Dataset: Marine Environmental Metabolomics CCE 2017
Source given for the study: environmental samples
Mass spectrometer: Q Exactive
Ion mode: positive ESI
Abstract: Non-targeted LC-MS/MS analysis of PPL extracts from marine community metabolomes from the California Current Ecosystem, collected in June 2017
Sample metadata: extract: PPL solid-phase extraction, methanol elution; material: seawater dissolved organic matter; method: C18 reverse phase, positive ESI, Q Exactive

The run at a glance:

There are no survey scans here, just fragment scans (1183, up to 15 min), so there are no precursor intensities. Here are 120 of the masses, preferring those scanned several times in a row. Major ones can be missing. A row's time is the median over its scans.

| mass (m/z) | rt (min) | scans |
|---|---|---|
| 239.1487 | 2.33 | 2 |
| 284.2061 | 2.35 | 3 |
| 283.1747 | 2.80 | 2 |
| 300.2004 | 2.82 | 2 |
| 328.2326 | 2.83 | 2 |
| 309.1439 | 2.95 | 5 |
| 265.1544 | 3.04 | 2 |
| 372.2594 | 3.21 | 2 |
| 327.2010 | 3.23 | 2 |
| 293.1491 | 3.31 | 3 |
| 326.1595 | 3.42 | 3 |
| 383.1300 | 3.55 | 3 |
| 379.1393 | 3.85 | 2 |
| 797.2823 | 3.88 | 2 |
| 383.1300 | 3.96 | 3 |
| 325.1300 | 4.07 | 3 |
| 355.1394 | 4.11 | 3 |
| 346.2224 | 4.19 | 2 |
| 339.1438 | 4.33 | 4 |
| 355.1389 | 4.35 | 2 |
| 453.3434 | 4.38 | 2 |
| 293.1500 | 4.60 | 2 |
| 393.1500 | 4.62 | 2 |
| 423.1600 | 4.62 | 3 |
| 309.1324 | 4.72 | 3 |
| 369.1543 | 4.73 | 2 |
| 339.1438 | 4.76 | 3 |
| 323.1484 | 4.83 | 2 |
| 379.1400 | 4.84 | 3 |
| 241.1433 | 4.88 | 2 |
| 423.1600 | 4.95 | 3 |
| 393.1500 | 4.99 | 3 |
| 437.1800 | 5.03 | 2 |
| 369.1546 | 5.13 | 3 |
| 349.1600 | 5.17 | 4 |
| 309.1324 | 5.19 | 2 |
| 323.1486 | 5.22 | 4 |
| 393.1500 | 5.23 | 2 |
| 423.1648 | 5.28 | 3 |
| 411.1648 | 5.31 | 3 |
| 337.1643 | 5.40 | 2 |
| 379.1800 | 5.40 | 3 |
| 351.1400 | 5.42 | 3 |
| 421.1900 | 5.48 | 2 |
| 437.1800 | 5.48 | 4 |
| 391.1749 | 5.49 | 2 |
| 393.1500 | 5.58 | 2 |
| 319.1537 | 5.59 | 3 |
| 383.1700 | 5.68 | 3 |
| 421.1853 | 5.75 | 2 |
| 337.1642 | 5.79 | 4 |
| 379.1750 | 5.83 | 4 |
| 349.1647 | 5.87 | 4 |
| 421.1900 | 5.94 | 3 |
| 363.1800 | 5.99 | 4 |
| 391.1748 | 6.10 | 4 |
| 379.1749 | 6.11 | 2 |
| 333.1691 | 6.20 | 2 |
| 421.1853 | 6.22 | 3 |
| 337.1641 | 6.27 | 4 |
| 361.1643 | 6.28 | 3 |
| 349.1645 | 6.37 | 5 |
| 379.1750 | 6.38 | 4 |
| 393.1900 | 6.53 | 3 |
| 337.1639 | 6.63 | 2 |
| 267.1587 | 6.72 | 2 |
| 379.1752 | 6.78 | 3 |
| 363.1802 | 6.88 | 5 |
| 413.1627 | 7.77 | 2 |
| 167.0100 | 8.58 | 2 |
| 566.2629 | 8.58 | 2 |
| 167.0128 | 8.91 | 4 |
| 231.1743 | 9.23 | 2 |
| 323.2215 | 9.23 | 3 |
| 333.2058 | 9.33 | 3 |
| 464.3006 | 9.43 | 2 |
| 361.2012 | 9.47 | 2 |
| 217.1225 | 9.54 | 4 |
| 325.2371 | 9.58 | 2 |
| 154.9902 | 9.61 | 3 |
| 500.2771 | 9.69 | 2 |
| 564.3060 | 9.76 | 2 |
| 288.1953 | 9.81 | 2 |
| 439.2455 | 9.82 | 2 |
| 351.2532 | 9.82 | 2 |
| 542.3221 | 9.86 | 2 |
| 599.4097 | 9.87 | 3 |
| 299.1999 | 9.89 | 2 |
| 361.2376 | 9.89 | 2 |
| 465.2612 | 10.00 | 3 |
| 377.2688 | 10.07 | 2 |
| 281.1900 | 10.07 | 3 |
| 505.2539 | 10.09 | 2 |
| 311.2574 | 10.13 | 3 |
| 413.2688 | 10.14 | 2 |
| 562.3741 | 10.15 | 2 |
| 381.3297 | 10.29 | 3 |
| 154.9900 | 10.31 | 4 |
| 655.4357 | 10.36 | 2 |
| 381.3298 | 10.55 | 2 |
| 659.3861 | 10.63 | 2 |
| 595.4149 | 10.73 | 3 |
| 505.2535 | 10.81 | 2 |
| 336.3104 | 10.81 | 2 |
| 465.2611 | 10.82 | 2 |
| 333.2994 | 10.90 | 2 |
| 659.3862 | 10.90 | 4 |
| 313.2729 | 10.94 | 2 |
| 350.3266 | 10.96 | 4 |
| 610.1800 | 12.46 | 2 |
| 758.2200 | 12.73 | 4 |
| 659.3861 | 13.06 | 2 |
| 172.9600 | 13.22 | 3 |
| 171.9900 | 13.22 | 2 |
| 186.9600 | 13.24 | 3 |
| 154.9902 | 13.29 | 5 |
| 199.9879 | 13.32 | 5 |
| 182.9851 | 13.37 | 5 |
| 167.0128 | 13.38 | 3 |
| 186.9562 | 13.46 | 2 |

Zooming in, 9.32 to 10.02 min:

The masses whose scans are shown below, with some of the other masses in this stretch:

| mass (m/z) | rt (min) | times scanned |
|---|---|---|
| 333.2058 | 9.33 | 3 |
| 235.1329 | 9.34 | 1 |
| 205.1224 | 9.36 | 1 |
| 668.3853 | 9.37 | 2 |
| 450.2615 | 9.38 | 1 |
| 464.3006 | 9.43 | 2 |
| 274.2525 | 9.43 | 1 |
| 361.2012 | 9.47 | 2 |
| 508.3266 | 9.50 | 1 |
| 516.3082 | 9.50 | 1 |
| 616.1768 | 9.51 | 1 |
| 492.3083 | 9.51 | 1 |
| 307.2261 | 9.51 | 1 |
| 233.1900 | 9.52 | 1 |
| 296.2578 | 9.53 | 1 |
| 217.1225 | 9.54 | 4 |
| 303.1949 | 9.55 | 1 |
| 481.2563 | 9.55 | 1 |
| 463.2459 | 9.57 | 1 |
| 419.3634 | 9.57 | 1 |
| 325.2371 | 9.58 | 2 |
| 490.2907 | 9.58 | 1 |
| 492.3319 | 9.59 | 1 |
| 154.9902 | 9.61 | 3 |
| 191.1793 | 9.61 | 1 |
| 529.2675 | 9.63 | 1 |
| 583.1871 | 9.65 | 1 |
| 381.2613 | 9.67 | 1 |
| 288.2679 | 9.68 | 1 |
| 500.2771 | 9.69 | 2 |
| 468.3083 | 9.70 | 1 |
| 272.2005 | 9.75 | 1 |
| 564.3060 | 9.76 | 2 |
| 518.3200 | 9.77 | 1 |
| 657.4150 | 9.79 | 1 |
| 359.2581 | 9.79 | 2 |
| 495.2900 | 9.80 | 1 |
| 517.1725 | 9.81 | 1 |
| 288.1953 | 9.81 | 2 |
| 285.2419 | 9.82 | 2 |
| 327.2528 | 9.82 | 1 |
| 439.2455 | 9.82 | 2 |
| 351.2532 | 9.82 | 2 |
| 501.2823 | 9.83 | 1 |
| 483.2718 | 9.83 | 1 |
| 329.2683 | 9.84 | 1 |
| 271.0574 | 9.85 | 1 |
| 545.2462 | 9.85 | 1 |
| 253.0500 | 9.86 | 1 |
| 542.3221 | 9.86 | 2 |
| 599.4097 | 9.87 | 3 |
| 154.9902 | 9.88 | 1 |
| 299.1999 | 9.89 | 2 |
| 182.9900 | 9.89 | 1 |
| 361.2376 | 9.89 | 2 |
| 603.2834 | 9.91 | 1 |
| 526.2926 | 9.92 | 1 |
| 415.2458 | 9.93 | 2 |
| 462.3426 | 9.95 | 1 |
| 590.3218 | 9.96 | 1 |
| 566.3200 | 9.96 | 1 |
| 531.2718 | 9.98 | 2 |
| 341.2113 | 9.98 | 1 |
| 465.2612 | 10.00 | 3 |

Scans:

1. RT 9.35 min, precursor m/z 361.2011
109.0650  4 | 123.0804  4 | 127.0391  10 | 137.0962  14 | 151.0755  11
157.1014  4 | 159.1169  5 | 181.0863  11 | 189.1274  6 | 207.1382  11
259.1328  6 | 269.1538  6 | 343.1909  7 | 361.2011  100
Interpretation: Composition C21H29O5+; not identified further. Estimated probability 1.00.
Peak assignments:
  109.0650: C7H9O+
  123.0804: C8H11O+
  127.0391: C6H7O3+
  137.0962: C9H13O+
  151.0755: C9H11O2+
  159.1169: C12H15+
  181.0863: C10H13O3+
  189.1274: C13H17O+
  207.1382: C13H19O2+
  259.1328: C16H19O3+
  269.1538: C18H21O2+ (loss of C3H8O3)
  343.1909: C21H27O4+ (loss of H2O)
  361.2011: precursor

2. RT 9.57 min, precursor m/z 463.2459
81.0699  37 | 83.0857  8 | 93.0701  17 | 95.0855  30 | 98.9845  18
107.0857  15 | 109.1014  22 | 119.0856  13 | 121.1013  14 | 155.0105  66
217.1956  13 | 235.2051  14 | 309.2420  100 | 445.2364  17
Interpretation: Best ion formula, uncertain: C22H40O8P+. Estimated probability 0.56.
Peak assignments:
  81.0699: C6H9+
  83.0857: C6H11+
  93.0701: C7H9+
  95.0855: C7H11+
  98.9845: H4O4P+
  107.0857: C8H11+
  109.1014: C8H13+
  119.0856: C9H11+
  121.1013: C9H13+
  155.0105: C3H8O5P+
  217.1956: C16H25+
  235.2051: C16H27O+
  309.2420: C19H33O3+
  445.2364: C22H38O7P+ (loss of H2O)

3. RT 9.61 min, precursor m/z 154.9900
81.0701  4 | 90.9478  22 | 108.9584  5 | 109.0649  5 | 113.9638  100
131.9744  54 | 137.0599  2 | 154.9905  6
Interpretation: Reads as inorganic or metal-containing ion. Estimated probability 0.80.

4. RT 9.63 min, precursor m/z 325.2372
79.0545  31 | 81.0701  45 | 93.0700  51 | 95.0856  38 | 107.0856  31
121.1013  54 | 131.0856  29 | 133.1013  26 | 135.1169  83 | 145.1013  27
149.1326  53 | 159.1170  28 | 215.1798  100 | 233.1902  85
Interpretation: Probably MG 16:3, C19H32O4, as [M+H]+. Estimated probability 0.88.
Peak assignments:
  79.0545: C6H7+
  81.0701: C6H9+
  93.0700: C7H9+
  95.0856: C7H11+
  107.0856: C8H11+
  121.1013: C9H13+
  131.0856: C10H11+
  133.1013: C10H13+
  135.1169: C10H15+
  149.1326: C11H17+
  159.1170: C12H15+
  215.1798: C16H23+
  233.1902: C16H25O+ (loss of C3H8O3)

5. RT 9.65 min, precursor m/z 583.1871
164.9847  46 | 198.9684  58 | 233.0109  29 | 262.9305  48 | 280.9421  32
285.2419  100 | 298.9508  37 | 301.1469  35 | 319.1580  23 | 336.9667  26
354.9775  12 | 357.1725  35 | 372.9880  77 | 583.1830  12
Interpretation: Unassigned.

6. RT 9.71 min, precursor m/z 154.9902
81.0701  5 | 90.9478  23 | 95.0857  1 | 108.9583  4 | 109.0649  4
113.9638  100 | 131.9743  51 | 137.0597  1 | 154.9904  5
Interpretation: Probably not a sample metabolite as such: iron adduct ion, FeC4H7N2O+. Estimated probability 0.92.

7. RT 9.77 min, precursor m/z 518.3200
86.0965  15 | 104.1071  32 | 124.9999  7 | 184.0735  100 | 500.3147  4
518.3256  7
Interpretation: By mass alone: 104.1071 C5H14NO+, 86.0965 C5H12N+. Commonly read as 104.1071 (choline), though other structures fit. Formula candidates: C24H50NNaO7P+ 0.13.

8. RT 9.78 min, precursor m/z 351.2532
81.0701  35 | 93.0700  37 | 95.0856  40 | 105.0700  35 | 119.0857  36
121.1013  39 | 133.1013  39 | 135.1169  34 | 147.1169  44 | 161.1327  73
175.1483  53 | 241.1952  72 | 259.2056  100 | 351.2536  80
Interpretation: Probably MG 18:4, C21H34O4, as [M+H]+. Estimated probability 0.72.
Peak assignments:
  81.0701: C6H9+
  93.0700: C7H9+
  95.0856: C7H11+
  105.0700: C8H9+
  119.0857: C9H11+
  121.1013: C9H13+
  133.1013: C10H13+
  135.1169: C10H15+
  147.1169: C11H15+
  161.1327: C12H17+
  175.1483: C13H19+
  241.1952: C18H25+
  259.2056: C18H27O+ (loss of C3H8O3)
  351.2536: precursor

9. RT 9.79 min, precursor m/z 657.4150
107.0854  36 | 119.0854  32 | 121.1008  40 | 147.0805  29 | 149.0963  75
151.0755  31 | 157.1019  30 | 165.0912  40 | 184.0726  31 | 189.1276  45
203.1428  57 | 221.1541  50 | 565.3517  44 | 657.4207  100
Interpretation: Formula candidates: C42H57O6+ 0.80. The first would be C42H56O6 as [M+H]+. Under C42H57O6+: fragment formulas: 565.3517 C35H49O6+, 221.1541 C14H21O2+, 203.1428 C14H19O+, 189.1276 C13H17O+, 165.0912 C10H13O2+, 151.0755 C9H11O2+, 149.0963 C10H13O+, 147.0805 C10H11O+, 121.1008 C9H13+, 119.0854 C9H11+, 107.0854 C8H11+. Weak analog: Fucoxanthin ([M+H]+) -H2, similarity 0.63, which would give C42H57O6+.

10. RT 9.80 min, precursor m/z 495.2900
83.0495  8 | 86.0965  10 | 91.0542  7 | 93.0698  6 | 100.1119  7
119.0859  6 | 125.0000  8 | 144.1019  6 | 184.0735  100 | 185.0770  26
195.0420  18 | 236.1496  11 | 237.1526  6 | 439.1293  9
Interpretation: By mass alone: 144.1019 C7H14NO2+, 119.0859 C9H11+, 100.1119 C6H14N+, 93.0698 C7H9+, 91.0542 C7H7+, 86.0965 C5H12N+, 83.0495 C5H7O+.

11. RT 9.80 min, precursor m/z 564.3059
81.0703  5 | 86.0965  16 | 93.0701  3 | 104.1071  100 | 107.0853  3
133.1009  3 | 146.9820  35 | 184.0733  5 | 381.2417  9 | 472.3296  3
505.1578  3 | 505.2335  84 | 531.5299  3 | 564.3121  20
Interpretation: A weak lead: LPC 20:5, C28H48NO7P, [M+Na]+. A better scan would help confirm this. Estimated probability 0.50.
Peak assignments:
  81.0703: C6H9+
  86.0965: C5H12N+
  104.1071: C5H14NO+
  146.9820: C2H5NaO4P+
  381.2417: C25H33O3+
  505.2335: C25H39NaO7P+ (loss of C3H9N)
  564.3121: precursor

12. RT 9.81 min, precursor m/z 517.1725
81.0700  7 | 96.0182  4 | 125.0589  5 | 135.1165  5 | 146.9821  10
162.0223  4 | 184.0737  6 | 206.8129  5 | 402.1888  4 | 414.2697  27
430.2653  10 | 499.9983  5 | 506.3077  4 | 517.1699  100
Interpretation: By mass alone: 135.1165 C10H15+, 81.0700 C6H9+.

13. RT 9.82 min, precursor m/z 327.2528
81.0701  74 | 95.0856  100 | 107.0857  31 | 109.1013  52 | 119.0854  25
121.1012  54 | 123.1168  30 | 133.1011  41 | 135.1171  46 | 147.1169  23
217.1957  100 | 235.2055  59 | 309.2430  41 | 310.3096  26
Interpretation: A weak lead: MG 16:2, C19H34O4, [M+H]+. Estimated probability 0.68.
Peak assignments:
  81.0701: C6H9+
  95.0856: C7H11+
  107.0857: C8H11+
  109.1013: C8H13+
  119.0854: C9H11+
  121.1012: C9H13+
  123.1168: C9H15+
  133.1011: C10H13+
  135.1171: C10H15+
  147.1169: C11H15+
  217.1957: C16H25+
  235.2055: C16H27O+ (loss of C3H8O3)
  309.2430: C19H33O3+ (loss of H2O)

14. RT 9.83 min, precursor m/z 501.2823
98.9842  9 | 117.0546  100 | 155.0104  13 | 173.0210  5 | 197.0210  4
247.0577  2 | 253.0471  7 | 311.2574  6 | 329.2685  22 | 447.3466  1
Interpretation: A weak lead: LPG 16:0;O, C22H45O10P, [M+H]+. Estimated probability 0.63.
Peak assignments:
  98.9842: H4O4P+
  117.0546: C5H9O3+
  155.0104: C3H8O5P+
  173.0210: C3H10O6P+
  197.0210: C5H10O6P+
  253.0471: C8H14O7P+
  311.2574: C19H35O3+
  329.2685: C19H37O4+

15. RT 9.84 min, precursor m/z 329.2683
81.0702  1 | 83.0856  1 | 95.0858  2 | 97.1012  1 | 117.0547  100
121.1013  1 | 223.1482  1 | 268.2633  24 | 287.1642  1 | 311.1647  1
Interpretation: Best ion formula, uncertain: C19H37O4+.
Peak assignments:
  117.0547: C5H9O3+

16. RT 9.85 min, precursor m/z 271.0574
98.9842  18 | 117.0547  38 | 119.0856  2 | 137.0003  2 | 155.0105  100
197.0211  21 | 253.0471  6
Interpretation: Formula candidates: C8H16O8P+ 0.70; C13H12NaO5+ 0.27. Under C8H16O8P+: fragments: 253.0471 C8H14O7P+, 197.0211 C5H10O6P+, 155.0105 C3H8O5P+, 117.0547 C5H9O3+, 98.9842 H4O4P+.

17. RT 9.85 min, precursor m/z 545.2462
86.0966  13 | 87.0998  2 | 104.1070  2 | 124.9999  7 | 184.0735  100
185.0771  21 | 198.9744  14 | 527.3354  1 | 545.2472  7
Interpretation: Comes out with scan 14, and the two masses fit one molecule, C22H45O10P, as [M+H]+ there and [M+2Na-H]+ here. Without that clue: By mass alone: 86.0966 C5H12N+. Formula candidates: C26H38N2NaO9+ 0.23.

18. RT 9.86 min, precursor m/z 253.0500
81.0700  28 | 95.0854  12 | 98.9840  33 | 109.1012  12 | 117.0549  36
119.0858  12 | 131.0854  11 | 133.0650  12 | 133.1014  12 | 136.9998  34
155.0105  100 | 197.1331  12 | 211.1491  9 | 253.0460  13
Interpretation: By mass alone: 117.0549 C5H9O3+.

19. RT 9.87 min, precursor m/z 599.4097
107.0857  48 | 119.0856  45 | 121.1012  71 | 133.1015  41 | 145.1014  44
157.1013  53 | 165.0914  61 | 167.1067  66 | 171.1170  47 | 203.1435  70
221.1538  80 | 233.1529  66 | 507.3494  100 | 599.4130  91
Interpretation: Composition C40H55O4+; not identified further. Estimated probability 0.99. Class: Prenol lipids.
Peak assignments:
  107.0857: C8H11+
  119.0856: C9H11+
  121.1012: C9H13+
  133.1015: C10H13+
  165.0914: C10H13O2+
  167.1067: C10H15O2+
  171.1170: C13H15+
  203.1435: C14H19O+
  221.1538: C14H21O2+
  233.1529: C15H21O2+
  599.4130: precursor

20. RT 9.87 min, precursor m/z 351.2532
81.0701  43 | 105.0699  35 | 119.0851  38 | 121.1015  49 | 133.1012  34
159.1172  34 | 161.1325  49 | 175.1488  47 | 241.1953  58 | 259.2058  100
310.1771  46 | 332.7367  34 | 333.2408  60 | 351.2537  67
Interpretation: Probably MG 18:4, C21H34O4, as [M+H]+. Estimated probability 0.70.
Peak assignments:
  81.0701: C6H9+
  105.0699: C8H9+
  119.0851: C9H11+
  121.1015: C9H13+
  133.1012: C10H13+
  159.1172: C12H15+
  161.1325: C12H17+
  175.1488: C13H19+
  241.1953: C18H25+
  259.2058: C18H27O+ (loss of C3H8O3)
  351.2537: precursor

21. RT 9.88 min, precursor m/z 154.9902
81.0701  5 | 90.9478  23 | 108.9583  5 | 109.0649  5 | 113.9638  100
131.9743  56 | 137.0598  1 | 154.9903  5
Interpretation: Reads as inorganic or metal-containing ion. Estimated probability 0.80.

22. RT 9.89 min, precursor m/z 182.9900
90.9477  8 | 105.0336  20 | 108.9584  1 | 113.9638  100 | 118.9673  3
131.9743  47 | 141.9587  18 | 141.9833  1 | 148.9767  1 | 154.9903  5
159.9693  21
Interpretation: Reads as inorganic or metal-containing ion. Estimated probability 0.80.

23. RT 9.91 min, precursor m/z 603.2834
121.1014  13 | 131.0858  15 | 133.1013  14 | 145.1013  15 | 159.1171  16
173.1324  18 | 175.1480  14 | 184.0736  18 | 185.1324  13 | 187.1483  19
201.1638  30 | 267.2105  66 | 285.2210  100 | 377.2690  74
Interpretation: A weak lead: SQMG 20:5, C29H46O11S, [M+H]+. Estimated probability 0.71.
Peak assignments:
  121.1014: C9H13+
  131.0858: C10H11+
  133.1013: C10H13+
  159.1171: C12H15+
  173.1324: C13H17+
  175.1480: C13H19+
  185.1324: C14H17+
  187.1483: C14H19+
  201.1638: C15H21+
  267.2105: C20H27+
  285.2210: C20H29O+
  377.2690: C23H37O4+

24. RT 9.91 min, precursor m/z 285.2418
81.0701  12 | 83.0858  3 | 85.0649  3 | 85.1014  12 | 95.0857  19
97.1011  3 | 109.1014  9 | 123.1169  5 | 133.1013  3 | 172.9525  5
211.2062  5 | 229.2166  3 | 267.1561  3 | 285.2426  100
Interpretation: A weak lead: MG 14:0, C17H34O4, [M+H-H2O]+. Estimated probability 0.65.
Peak assignments:
  81.0701: C6H9+
  83.0858: C6H11+
  85.0649: C5H9O+
  85.1014: C6H13+
  95.0857: C7H11+
  97.1011: C7H13+
  109.1014: C8H13+
  123.1169: C9H15+
  133.1013: C10H13+
  211.2062: C14H27O+ (loss of C3H6O2)
  229.2166: C14H29O2+ (loss of C3H4O)
  285.2426: precursor

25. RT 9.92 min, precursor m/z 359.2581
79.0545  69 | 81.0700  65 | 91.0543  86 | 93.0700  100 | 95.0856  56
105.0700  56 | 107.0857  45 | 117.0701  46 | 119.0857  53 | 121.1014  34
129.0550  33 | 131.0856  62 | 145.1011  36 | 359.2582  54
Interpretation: Composition C23H35O3+; not identified further. Estimated probability 1.00.
Peak assignments:
  79.0545: C6H7+
  81.0700: C6H9+
  91.0543: C7H7+
  93.0700: C7H9+
  95.0856: C7H11+
  105.0700: C8H9+
  107.0857: C8H11+
  117.0701: C9H9+
  119.0857: C9H11+
  121.1014: C9H13+
  129.0550: C6H9O3+
  131.0856: C10H11+
  359.2582: precursor

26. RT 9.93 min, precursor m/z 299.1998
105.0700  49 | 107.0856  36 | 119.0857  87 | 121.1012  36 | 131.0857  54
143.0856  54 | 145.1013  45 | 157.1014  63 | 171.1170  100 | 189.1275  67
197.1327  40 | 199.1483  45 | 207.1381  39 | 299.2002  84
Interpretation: Composition C20H27O2+; not identified further. Estimated probability 1.00.
Peak assignments:
  105.0700: C8H9+
  107.0856: C8H11+
  119.0857: C9H11+
  121.1012: C9H13+
  131.0857: C10H11+
  143.0856: C11H11+
  171.1170: C13H15+
  189.1275: C13H17O+
  197.1327: C15H17+
  199.1483: C15H19+
  207.1381: C13H19O2+ (loss of C7H8)
  299.2002: precursor

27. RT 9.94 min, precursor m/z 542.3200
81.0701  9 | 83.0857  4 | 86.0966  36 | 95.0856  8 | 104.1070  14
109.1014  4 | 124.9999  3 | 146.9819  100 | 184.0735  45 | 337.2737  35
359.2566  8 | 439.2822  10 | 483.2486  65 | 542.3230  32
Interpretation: Ion C26H50NNaO7P+, likely [M+Na]+ of C26H50NO7P; structure open. Estimated probability 0.98. Class: Glycerophospholipids.
Peak assignments:
  81.0701: C6H9+
  86.0966: C5H12N+
  95.0856: C7H11+
  104.1070: C5H14NO+
  109.1014: C8H13+
  146.9819: C2H5NaO4P+
  337.2737: C21H37O3+
  359.2566: C21H36NaO3+
  483.2486: C23H41NaO7P+ (loss of C3H9N)
  542.3230: precursor

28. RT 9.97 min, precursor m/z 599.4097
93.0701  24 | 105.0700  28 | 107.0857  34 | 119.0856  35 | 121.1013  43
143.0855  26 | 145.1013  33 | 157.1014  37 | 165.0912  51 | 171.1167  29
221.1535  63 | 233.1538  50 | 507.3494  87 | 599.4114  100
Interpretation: Composition C40H55O4+; not identified further. Estimated probability 0.99. Class: Prenol lipids.
Peak assignments:
  93.0701: C7H9+
  105.0700: C8H9+
  107.0857: C8H11+
  119.0856: C9H11+
  121.1013: C9H13+
  143.0855: C11H11+
  165.0912: C10H13O2+
  171.1167: C13H15+
  221.1535: C14H21O2+
  233.1538: C15H21O2+
  599.4114: precursor

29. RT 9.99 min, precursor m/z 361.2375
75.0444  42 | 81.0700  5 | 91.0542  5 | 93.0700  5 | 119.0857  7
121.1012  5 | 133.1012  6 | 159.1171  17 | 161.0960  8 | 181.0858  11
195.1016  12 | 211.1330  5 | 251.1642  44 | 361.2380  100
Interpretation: Composition C22H33O4+; not identified further. Estimated probability 0.99.
Peak assignments:
  75.0444: C3H7O2+
  81.0700: C6H9+
  91.0542: C7H7+
  93.0700: C7H9+
  119.0857: C9H11+
  121.1012: C9H13+
  133.1012: C10H13+
  159.1171: C12H15+
  161.0960: C11H13O+
  181.0858: C10H13O3+
  195.1016: C11H15O3+
  211.1330: C12H19O3+
  251.1642: C15H23O3+
  361.2380: precursor

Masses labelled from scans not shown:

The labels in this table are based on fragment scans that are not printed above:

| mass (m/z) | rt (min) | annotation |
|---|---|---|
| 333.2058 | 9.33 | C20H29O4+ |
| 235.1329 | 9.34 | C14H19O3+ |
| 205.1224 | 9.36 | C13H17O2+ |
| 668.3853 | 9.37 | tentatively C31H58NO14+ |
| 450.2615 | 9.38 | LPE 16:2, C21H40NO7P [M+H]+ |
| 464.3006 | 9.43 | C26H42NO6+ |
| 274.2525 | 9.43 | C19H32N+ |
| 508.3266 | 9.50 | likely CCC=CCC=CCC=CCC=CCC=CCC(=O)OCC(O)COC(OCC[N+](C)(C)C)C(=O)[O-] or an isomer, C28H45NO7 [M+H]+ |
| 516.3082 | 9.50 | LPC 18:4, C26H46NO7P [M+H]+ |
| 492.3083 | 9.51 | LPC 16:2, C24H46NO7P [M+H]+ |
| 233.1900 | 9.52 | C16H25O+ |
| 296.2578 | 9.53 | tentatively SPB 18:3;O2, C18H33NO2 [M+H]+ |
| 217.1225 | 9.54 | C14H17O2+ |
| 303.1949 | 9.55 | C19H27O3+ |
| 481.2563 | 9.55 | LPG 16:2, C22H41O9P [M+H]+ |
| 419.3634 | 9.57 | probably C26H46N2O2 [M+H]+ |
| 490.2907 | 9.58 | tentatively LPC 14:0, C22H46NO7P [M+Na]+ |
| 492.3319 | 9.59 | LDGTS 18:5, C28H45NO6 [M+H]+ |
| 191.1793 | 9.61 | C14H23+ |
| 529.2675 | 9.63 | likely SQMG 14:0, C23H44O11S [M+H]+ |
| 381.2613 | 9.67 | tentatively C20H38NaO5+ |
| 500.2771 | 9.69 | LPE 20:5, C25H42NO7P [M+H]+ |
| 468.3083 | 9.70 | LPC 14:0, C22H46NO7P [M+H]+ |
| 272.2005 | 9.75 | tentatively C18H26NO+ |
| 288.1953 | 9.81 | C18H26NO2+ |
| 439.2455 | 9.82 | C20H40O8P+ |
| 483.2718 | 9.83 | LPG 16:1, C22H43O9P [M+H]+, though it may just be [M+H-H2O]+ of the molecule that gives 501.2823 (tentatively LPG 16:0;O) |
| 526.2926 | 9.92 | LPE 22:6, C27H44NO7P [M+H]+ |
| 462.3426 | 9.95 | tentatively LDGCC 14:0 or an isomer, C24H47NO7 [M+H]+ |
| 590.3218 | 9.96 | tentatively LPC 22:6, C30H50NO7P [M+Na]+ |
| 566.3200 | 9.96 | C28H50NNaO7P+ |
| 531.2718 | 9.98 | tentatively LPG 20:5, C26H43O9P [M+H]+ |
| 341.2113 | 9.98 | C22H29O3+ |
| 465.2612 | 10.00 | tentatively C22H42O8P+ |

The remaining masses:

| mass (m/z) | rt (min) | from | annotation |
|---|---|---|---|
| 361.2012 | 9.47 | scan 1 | C21H29O5+ |
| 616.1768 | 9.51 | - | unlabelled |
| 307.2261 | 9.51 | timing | probably [M+H-H2O]+ of the molecule that gives 325.2371 (likely MG 16:3) |
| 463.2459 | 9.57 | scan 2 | tentatively C22H40O8P+ |
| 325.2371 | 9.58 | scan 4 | likely MG 16:3, C19H32O4 [M+H]+ |
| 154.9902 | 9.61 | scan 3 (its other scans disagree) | probably an inorganic or metal-containing ion |
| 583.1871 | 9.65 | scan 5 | unlabelled |
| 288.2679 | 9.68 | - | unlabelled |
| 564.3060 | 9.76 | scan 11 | tentatively LPC 20:5, C28H48NO7P [M+Na]+ |
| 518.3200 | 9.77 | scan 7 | unlabelled |
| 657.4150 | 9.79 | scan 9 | unlabelled |
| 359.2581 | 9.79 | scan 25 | C23H35O3+ |
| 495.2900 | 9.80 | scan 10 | unlabelled |
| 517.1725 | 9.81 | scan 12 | unlabelled |
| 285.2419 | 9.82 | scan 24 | tentatively MG 14:0, C17H34O4 [M+H-H2O]+ |
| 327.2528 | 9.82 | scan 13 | tentatively MG 16:2, C19H34O4 [M+H]+ |
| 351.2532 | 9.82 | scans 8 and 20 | likely MG 18:4, C21H34O4 [M+H]+ |
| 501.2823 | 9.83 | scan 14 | tentatively LPG 16:0;O, C22H45O10P [M+H]+ |
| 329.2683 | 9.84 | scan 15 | tentatively C19H37O4+ |
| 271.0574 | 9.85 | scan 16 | unlabelled |
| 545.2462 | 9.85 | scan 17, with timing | probably [M+2Na-H]+ of the molecule that gives 501.2823 (tentatively LPG 16:0;O) |
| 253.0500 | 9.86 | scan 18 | unlabelled |
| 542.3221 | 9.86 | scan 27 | probably C26H50NO7P [M+Na]+ |
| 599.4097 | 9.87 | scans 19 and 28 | C40H55O4+ |
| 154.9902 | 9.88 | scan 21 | probably an inorganic or metal-containing ion |
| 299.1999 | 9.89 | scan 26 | C20H27O2+ |
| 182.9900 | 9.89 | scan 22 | probably an inorganic or metal-containing ion |
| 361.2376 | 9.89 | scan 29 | C22H33O4+ |
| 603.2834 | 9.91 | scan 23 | tentatively SQMG 20:5, C29H46O11S [M+H]+ |
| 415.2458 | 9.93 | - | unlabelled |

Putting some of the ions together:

- At 9.58 min, 2 masses probably come from one molecule, likely MG 16:3 (C19H32O4): 325.2371 [M+H]+ and 307.2261 [M+H-H2O]+.
- At 9.83 min, 2 masses probably come from one molecule, tentatively LPG 16:0;O (C22H45O10P): 501.2823 [M+H]+ and 545.2462 [M+2Na-H]+.